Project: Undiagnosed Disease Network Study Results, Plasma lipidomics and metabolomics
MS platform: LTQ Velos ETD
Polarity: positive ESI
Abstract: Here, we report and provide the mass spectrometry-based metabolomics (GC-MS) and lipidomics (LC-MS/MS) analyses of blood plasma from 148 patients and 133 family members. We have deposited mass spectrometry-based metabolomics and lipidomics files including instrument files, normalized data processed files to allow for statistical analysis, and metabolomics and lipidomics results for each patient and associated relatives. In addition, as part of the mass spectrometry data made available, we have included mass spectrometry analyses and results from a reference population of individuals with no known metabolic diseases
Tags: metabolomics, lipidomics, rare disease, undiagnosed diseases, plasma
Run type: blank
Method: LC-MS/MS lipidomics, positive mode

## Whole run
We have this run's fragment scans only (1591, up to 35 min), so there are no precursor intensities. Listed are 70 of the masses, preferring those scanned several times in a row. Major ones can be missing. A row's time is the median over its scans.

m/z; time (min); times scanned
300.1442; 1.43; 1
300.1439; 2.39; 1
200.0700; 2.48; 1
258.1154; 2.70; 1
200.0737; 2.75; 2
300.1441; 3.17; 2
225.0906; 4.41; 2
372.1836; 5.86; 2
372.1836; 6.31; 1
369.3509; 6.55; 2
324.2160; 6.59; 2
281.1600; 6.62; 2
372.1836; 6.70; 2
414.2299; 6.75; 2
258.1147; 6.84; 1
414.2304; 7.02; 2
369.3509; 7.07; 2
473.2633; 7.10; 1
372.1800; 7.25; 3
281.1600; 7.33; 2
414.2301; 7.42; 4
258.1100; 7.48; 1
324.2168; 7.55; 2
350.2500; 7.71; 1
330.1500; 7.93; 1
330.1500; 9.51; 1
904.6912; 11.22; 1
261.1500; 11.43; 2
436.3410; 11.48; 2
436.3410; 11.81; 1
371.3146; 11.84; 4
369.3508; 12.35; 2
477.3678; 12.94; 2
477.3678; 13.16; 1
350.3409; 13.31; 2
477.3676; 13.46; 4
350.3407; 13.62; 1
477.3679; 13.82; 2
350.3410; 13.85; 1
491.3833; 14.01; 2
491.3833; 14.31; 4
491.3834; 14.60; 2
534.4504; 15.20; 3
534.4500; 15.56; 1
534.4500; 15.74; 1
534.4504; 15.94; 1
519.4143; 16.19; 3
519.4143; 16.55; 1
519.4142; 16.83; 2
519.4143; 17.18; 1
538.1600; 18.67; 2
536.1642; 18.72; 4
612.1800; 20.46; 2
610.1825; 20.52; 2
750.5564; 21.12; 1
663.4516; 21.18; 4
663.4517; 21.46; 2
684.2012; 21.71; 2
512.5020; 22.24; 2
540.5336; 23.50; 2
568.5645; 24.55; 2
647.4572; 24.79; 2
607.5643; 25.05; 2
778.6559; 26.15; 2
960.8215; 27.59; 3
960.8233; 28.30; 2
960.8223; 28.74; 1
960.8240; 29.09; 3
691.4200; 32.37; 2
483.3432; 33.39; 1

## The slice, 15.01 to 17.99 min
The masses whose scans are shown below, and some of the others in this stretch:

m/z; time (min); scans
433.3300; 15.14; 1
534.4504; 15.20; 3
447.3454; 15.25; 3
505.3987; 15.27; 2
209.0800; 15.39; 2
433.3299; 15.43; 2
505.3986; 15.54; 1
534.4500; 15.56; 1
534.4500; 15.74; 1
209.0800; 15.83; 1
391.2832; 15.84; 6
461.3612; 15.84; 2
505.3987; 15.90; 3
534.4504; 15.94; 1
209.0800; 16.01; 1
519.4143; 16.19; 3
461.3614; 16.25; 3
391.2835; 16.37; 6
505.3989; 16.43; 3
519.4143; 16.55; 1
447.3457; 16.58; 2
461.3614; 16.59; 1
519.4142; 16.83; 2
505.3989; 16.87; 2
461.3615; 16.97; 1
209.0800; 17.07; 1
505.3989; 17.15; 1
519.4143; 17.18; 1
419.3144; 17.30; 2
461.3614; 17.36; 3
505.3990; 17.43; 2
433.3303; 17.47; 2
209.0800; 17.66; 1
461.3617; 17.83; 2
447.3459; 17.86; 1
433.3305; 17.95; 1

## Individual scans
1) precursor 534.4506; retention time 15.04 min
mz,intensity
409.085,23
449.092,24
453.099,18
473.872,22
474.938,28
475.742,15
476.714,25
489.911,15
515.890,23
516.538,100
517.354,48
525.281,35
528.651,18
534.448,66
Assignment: Ion formula probably C33H60NO4+. This scan alone may not settle the call. Much of the strong signal is not assigned to this ion.

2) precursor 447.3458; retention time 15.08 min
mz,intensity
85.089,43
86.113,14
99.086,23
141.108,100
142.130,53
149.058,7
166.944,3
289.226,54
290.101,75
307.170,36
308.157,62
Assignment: Ion formula probably C28H47O4+. This scan alone may not settle the call. Much of the strong signal is not assigned to this ion.

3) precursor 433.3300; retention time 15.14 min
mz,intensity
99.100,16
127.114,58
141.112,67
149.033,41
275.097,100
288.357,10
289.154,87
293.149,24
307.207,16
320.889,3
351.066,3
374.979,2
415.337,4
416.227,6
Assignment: Ion formula probably C27H45O4+. This scan alone may not settle the call. Much of the strong signal is not assigned to this ion.

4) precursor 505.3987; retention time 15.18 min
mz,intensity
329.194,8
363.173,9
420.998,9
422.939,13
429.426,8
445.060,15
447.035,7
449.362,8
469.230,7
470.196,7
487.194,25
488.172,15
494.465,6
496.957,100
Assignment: Ion formula probably C30H53N2O4+. This scan alone may not settle the call. Much of the strong signal is not assigned to this ion.

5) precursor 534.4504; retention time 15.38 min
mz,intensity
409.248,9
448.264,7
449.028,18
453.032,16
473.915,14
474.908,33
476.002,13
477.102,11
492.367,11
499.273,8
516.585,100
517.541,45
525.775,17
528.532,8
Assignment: Ion formula probably C33H60NO4+. This scan alone may not settle the call. Much of the strong signal is not assigned to this ion.

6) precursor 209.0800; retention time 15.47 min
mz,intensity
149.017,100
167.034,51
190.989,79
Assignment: Ion formula probably C11H13O4+. This scan alone may not settle the call. Much of the strong signal is not assigned to this ion.

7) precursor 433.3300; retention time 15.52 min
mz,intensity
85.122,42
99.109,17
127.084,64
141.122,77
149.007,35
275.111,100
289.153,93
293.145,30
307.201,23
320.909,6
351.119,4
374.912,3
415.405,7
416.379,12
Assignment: Ion formula probably C27H45O4+. This scan alone may not settle the call. Much of the strong signal is not assigned to this ion.

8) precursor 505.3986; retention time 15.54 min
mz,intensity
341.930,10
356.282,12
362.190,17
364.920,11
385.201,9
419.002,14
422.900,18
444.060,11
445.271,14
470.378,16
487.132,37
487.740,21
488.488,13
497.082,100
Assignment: Ion formula probably C30H53N2O4+. This scan alone may not settle the call. Much of the strong signal is not assigned to this ion.

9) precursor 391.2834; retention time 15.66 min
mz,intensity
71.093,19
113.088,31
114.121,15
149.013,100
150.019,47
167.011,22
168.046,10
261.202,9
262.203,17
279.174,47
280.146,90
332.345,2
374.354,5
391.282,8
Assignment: Ion formula probably C24H39O4+. This scan alone may not settle the call. Much of the strong signal is not assigned to this ion.

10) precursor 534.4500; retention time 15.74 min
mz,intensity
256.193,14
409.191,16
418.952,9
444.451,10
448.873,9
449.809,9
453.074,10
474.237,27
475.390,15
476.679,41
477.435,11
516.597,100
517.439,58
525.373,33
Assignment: Ion formula probably C33H60NO4+. This scan alone may not settle the call. Much of the strong signal is not assigned to this ion.

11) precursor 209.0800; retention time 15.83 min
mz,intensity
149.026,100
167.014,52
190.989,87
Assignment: Ion formula probably C11H13O4+. Much of the strong signal is not assigned to this ion.

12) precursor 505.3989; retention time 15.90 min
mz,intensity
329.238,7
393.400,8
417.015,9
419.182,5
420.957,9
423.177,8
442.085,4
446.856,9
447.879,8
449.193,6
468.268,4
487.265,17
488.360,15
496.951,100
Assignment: Ion formula probably C30H53N2O4+. This scan alone may not settle the call. Much of the strong signal is not assigned to this ion.

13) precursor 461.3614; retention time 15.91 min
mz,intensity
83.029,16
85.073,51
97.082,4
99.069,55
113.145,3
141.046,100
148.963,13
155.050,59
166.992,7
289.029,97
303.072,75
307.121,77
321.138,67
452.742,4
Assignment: Ion formula probably C29H49O4+. This scan alone may not settle the call. Much of the strong signal is not assigned to this ion.

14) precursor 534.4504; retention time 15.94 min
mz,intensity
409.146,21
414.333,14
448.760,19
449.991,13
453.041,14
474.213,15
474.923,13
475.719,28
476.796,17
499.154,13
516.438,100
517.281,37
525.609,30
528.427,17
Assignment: Ion formula probably C33H60NO4+. Much of the strong signal is not assigned to this ion.

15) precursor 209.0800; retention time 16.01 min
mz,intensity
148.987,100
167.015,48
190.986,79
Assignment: Ion formula probably C11H13O4+. This scan alone may not settle the call. Much of the strong signal is not assigned to this ion.

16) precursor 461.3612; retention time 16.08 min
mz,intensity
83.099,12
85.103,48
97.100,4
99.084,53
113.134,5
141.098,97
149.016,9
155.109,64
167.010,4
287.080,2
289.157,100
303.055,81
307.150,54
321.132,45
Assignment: Ion formula probably C29H49O4+. This scan alone may not settle the call. Much of the strong signal is not assigned to this ion.

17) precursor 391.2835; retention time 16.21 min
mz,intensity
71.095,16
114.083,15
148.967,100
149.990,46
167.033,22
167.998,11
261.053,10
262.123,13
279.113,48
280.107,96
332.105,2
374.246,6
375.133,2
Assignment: Ion formula probably C24H39O4+. Much of the strong signal is not assigned to this ion.

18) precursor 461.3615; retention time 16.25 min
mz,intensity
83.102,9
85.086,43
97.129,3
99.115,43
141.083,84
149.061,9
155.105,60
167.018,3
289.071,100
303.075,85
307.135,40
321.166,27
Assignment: Ion formula probably C29H49O4+. This scan alone may not settle the call. Much of the strong signal is not assigned to this ion.

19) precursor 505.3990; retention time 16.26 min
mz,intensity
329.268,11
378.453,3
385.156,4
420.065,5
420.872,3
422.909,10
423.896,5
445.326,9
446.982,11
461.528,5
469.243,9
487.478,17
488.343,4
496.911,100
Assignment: Ion formula probably C30H53N2O4+. This scan alone may not settle the call. Much of the strong signal is not assigned to this ion.

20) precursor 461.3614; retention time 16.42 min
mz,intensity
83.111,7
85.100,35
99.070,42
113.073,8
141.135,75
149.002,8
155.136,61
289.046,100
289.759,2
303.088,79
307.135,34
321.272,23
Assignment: Ion formula probably C29H49O4+. This scan alone may not settle the call. Much of the strong signal is not assigned to this ion.

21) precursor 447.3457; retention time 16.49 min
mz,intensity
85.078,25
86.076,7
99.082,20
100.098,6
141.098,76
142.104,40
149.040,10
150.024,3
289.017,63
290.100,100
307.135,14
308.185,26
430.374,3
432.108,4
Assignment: Ion formula probably C28H47O4+. This scan alone may not settle the call. Much of the strong signal is not assigned to this ion.

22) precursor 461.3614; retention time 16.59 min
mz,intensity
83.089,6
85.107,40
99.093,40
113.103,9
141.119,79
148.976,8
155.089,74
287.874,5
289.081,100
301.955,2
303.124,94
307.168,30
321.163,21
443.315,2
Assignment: Composition C29H49O4+; not identified further. This scan alone may not settle the call. Much of the strong signal is not assigned to this ion.

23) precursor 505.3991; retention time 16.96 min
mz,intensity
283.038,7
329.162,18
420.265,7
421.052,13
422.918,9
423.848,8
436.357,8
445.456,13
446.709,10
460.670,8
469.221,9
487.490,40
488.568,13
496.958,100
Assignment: Ion formula probably C30H53N2O4+. This scan alone may not settle the call. Much of the strong signal is not assigned to this ion.

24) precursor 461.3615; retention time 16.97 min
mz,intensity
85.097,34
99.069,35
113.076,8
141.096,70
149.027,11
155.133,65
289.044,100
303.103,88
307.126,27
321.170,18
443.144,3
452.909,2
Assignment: Ion formula probably C29H49O4+. This scan alone may not settle the call. Much of the strong signal is not assigned to this ion.

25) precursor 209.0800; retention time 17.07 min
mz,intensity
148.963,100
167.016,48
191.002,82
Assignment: Likely siloxane background ion. This scan alone may not settle the call.

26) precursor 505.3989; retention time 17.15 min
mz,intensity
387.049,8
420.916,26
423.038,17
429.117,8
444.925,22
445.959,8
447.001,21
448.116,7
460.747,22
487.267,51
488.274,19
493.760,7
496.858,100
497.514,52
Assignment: Ion formula probably C30H53N2O4+. This scan alone may not settle the call. Much of the strong signal is not assigned to this ion.

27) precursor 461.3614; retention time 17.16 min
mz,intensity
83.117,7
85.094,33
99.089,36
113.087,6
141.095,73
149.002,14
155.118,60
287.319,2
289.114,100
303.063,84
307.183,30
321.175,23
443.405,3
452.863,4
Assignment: Ion formula probably C29H49O4+. This scan alone may not settle the call. Much of the strong signal is not assigned to this ion.

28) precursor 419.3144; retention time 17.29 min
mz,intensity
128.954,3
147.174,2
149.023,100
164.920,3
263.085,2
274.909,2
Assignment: Composition C26H43O4+; not identified further. Likely class: Benzene and substituted derivatives.
Possible structures for C26H42O4 [M+H]+ (probability): Diisononyl phthalate, CC(C)CCCCCCOC(=O)c1ccccc1C(=O)OCCCCCCC(C)C (15%); Octyl decyl phthalate, CCCCCCCCCCOC(=O)c1ccccc1C(=O)OCCCCCCCC (5%); Dinonyl phthalate, CCCCCCCCCOC(=O)c1ccccc1C(=O)OCCCCCCCCC (3%); something else (77%)
Fragment ions: m/z 149.023 C8H5O3+

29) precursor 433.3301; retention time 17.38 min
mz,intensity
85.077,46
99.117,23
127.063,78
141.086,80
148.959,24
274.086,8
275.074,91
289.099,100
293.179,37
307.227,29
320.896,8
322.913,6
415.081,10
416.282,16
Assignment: Small ions: 99.117 C7H15+, 85.077 C4H9N2+. No formula scored well. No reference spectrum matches.

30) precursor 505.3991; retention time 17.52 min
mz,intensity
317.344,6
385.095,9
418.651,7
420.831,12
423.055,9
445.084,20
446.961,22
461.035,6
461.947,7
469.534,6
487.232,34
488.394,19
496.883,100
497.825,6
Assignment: Ion formula probably C30H53N2O4+. This scan alone may not settle the call. Much of the strong signal is not assigned to this ion.

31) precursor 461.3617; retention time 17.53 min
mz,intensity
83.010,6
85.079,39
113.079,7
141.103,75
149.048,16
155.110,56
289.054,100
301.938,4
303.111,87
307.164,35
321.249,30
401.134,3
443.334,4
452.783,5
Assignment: Composition C29H49O4+; not identified further. This scan alone may not settle the call. Much of the strong signal is not assigned to this ion.

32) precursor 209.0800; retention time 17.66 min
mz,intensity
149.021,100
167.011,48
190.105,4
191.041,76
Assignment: Ion formula probably C11H13O4+. Much of the strong signal is not assigned to this ion.

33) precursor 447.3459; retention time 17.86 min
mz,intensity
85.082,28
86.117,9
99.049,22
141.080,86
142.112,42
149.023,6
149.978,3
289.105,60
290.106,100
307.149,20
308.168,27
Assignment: Ion formula probably C28H47O4+. This scan alone may not settle the call. Much of the strong signal is not assigned to this ion.

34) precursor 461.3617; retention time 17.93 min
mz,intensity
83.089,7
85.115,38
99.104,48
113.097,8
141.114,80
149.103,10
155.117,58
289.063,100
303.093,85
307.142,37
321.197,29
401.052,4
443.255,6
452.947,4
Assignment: Composition C29H49O4+; not identified further. This scan alone may not settle the call. Much of the strong signal is not assigned to this ion.

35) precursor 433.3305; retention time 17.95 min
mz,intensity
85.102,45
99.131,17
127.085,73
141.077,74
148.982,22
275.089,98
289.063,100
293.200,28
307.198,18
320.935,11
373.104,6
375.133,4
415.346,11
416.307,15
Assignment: Precursor loses NH3 to 416.307. Small ions: 85.102 C6H13+. No formula scored well. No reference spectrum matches.

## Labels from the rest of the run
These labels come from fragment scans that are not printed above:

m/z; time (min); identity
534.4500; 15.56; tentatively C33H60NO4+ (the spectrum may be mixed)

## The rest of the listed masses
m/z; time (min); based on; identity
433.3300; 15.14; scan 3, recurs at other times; tentatively C27H45O4+ (the spectrum may be mixed) (perhaps background, or a peak's tail)
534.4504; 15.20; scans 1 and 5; tentatively C33H60NO4+ (the spectrum may be mixed)
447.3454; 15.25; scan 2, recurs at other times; tentatively C28H47O4+ (the spectrum may be mixed) (perhaps background, or a peak's tail)
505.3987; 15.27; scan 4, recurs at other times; tentatively C30H53N2O4+ (the spectrum may be mixed) (perhaps background, or a peak's tail)
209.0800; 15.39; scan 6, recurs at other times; tentatively C11H13O4+ (the spectrum may be mixed) (perhaps background, or a peak's tail)
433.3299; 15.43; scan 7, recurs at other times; tentatively C27H45O4+ (the spectrum may be mixed) (perhaps background, or a peak's tail)
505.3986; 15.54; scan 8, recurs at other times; tentatively C30H53N2O4+ (the spectrum may be mixed) (perhaps background, or a peak's tail)
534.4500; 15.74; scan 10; tentatively C33H60NO4+ (the spectrum may be mixed)
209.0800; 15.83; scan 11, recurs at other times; tentatively C11H13O4+ (the spectrum may be mixed) (perhaps background, or a peak's tail)
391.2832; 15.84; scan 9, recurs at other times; tentatively C24H39O4+ (the spectrum may be mixed) (perhaps background, or a peak's tail)
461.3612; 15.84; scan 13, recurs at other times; tentatively C29H49O4+ (the spectrum may be mixed) (perhaps background, or a peak's tail)
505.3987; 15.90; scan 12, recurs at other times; tentatively C30H53N2O4+ (the spectrum may be mixed) (perhaps background, or a peak's tail)
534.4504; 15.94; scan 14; tentatively C33H60NO4+ (the spectrum may be mixed)
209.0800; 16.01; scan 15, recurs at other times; tentatively C11H13O4+ (the spectrum may be mixed) (perhaps background, or a peak's tail)
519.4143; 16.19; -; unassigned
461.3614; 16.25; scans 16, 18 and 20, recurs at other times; tentatively C29H49O4+ (the spectrum may be mixed) (perhaps background, or a peak's tail)
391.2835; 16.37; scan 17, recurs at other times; tentatively C24H39O4+ (the spectrum may be mixed) (perhaps background, or a peak's tail)
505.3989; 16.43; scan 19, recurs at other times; tentatively C30H53N2O4+ (the spectrum may be mixed) (perhaps background, or a peak's tail)
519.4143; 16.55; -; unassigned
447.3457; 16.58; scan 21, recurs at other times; tentatively C28H47O4+ (the spectrum may be mixed) (perhaps background, or a peak's tail)
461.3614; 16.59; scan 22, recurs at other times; probably C29H49O4+ (the spectrum may be mixed) (perhaps background, or a peak's tail)
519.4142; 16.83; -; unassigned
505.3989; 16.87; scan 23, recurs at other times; tentatively C30H53N2O4+ (the spectrum may be mixed) (perhaps background, or a peak's tail)
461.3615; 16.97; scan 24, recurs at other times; tentatively C29H49O4+ (the spectrum may be mixed) (perhaps background, or a peak's tail)
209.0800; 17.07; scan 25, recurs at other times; probably a siloxane background ion (perhaps background, or a peak's tail)
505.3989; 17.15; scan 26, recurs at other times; tentatively C30H53N2O4+ (the spectrum may be mixed) (perhaps background, or a peak's tail)
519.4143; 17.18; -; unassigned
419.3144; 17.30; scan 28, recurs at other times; C26H43O4+ (perhaps background, or a peak's tail)
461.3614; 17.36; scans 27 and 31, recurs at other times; tentatively C29H49O4+ (the spectrum may be mixed) (perhaps background, or a peak's tail)
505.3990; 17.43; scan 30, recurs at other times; tentatively C30H53N2O4+ (the spectrum may be mixed) (perhaps background, or a peak's tail)
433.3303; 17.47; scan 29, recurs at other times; unassigned (perhaps background, or a peak's tail)
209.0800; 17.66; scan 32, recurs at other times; tentatively C11H13O4+ (the spectrum may be mixed) (perhaps background, or a peak's tail)
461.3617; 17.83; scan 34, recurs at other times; probably C29H49O4+ (the spectrum may be mixed) (perhaps background, or a peak's tail)
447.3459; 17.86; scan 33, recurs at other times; tentatively C28H47O4+ (the spectrum may be mixed) (perhaps background, or a peak's tail)
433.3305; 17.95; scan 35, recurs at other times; unassigned (perhaps background, or a peak's tail)